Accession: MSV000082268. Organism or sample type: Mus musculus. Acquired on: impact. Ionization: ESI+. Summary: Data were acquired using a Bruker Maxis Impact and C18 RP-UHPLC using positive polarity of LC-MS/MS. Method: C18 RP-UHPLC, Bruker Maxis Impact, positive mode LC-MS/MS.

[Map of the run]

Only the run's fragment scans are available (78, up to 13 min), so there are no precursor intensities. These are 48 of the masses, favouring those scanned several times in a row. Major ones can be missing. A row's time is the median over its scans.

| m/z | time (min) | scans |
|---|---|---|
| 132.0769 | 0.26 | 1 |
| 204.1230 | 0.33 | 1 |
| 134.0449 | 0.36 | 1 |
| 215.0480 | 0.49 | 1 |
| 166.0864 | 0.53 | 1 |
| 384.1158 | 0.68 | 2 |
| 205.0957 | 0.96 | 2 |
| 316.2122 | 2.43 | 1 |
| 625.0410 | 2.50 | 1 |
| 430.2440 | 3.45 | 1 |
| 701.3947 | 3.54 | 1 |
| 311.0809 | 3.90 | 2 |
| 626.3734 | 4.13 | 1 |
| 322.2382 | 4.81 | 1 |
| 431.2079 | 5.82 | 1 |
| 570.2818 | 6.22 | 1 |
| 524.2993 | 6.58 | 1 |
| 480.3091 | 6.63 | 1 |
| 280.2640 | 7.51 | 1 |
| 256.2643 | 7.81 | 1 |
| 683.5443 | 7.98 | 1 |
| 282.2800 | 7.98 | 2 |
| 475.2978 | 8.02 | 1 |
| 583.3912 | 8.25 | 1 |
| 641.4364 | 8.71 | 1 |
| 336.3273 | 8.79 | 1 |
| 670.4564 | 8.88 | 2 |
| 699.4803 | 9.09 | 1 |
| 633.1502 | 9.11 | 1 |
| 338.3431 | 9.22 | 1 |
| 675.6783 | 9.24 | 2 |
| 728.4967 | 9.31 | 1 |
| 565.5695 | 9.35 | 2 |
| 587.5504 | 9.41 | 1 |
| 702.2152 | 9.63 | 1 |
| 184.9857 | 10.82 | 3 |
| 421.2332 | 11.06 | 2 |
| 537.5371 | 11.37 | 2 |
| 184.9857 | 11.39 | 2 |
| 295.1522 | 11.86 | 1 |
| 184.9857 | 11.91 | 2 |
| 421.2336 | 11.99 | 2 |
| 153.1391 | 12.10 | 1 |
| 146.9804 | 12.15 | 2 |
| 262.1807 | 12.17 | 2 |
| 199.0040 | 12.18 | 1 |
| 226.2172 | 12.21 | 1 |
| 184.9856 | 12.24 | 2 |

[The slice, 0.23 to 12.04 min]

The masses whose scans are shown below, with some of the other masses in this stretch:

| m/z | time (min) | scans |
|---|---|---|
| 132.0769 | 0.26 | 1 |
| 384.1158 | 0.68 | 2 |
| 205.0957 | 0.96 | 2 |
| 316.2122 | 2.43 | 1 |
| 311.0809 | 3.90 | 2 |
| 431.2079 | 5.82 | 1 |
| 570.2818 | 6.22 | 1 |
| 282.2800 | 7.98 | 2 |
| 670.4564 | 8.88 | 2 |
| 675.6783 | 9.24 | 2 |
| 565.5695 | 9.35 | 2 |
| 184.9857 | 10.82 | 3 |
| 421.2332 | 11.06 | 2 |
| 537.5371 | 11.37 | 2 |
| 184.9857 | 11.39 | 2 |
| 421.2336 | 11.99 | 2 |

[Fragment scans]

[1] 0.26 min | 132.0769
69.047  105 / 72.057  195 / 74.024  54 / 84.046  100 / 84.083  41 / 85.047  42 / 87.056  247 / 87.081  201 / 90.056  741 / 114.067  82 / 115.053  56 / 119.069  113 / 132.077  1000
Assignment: Neutral formula C4H9N3O2 ([M+H]+); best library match Creatine, SMILES CN(CC(=O)O)C(=N)N. Class: Organic acids and derivatives / Carboxylic acids and derivatives.
Assigned peaks: 87.056 C3H7N2O+ (loss of CH3NO); 90.056 C3H8NO2+ (loss of CH2N2); 114.067 C4H8N3O+ (loss of H2O); 132.077 C4H10N3O2+ precursor

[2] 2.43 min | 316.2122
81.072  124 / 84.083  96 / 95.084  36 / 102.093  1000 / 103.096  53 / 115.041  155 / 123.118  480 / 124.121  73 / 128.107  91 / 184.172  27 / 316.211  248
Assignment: Likely formula C16H29NO5 ([M+H]+, ion C16H30NO5+). Confidence 0.91. Likely class: Fatty Acyls.
Assigned peaks: 102.093 C5H12NO+; 123.118 C9H15+; 128.107 C7H14NO+; 316.211 C16H30NO5+ precursor
Ranked candidates for C16H29NO5 [M+H]+: COC(=O)CCC(=O)OCCN1C(C)(C)CC(O)CC1(C)C 0.11; CC1(C)CC(OC(=O)CCCC(=O)O)CC(C)(C)N1CCO (in silico) 0.03; COC(=O)CCC(=O)OC1CC(C)(C)N(CCO)C(C)(C)C1 (in silico) 0.03; none of these 0.83

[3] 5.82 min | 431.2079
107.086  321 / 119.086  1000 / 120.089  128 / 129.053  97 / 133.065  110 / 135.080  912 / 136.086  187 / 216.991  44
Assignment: The ion is C24H31O7+. Confidence 0.98.
Assigned peaks: 107.086 C8H11+; 119.086 C9H11+; 133.065 C9H9O+; 135.080 C9H11O+

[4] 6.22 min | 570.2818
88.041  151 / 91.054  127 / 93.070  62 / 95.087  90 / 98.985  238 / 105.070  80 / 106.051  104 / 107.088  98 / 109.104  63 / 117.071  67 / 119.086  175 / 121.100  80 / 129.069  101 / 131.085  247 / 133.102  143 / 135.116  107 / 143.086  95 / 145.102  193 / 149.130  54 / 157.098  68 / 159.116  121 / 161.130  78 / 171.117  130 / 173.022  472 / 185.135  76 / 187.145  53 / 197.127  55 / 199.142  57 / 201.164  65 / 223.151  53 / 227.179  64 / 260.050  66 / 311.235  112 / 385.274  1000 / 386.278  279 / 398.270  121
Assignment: [M+H]+ of C28H44NO9P. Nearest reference: LPS 22:6; the fit is partial. Class: lysophosphatidylserine.
Assigned peaks: 91.054 C7H7+; 93.070 C7H9+; 95.087 C7H11+; 98.985 H4O4P+; 105.070 C8H9+; 106.051 C3H8NO3+; 117.071 C9H9+; 119.086 C9H11+; 133.102 C10H13+; 135.116 C10H15+; 143.086 C11H11+; 145.102 C11H13+; 171.117 C13H15+; 173.022 C3H10O6P+; 201.164 C15H21+; 311.235 C15H36O4P+

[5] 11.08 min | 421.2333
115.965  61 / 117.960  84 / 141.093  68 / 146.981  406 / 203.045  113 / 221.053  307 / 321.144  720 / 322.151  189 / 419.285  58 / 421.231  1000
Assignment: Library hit: Tri(butoxyethyl)phosphate; C18H39O7P; [M+Na]+; CCCCOCCOP(=O)(OCCOCCCC)OCCOCCCC. (Organic phosphoric acids and derivatives).
Assigned peaks: 141.093 C8H13O2+; 203.045 C6H13NaO4P+; 321.144 C12H27NaO6P+; 421.231 C18H39NaO7P+ precursor

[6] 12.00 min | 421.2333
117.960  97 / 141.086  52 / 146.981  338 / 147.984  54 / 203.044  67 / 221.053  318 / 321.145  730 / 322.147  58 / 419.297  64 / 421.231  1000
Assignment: Level 2: Tri(butoxyethyl)phosphate | C18H39O7P | [M+Na]+ | CCCCOCCOP(=O)(OCCOCCCC)OCCOCCCC. (Organic acids and derivatives / Organic phosphoric acids and derivatives).
Assigned peaks: 321.145 C12H27NaO6P+; 421.231 C18H39NaO7P+ precursor

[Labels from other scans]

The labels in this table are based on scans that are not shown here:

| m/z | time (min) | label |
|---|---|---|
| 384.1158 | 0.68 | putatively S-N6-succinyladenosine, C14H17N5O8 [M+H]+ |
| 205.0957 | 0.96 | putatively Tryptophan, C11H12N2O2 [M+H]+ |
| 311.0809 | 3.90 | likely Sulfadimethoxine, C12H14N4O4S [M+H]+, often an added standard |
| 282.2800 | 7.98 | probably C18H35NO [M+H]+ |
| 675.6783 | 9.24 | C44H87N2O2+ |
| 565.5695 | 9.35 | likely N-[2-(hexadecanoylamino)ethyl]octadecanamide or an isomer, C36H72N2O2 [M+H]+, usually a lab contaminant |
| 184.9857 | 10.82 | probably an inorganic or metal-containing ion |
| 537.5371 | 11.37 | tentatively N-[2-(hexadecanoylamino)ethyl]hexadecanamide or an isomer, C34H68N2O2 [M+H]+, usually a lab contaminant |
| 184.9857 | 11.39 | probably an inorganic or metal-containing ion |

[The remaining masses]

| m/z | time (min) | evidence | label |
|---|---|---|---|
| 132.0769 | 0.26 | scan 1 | putatively Creatine, C4H9N3O2 [M+H]+ |
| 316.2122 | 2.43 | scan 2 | probably C16H29NO5 [M+H]+ |
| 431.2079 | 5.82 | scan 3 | C24H31O7+ |
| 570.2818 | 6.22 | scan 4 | tentatively LPS 22:6 or an isomer, C28H44NO9P [M+H]+ |
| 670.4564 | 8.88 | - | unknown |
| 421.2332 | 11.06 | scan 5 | putatively Tri(butoxyethyl)phosphate, C18H39O7P [M+Na]+, usually a lab contaminant |
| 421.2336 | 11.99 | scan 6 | putatively Tri(butoxyethyl)phosphate, C18H39O7P [M+Na]+, usually a lab contaminant |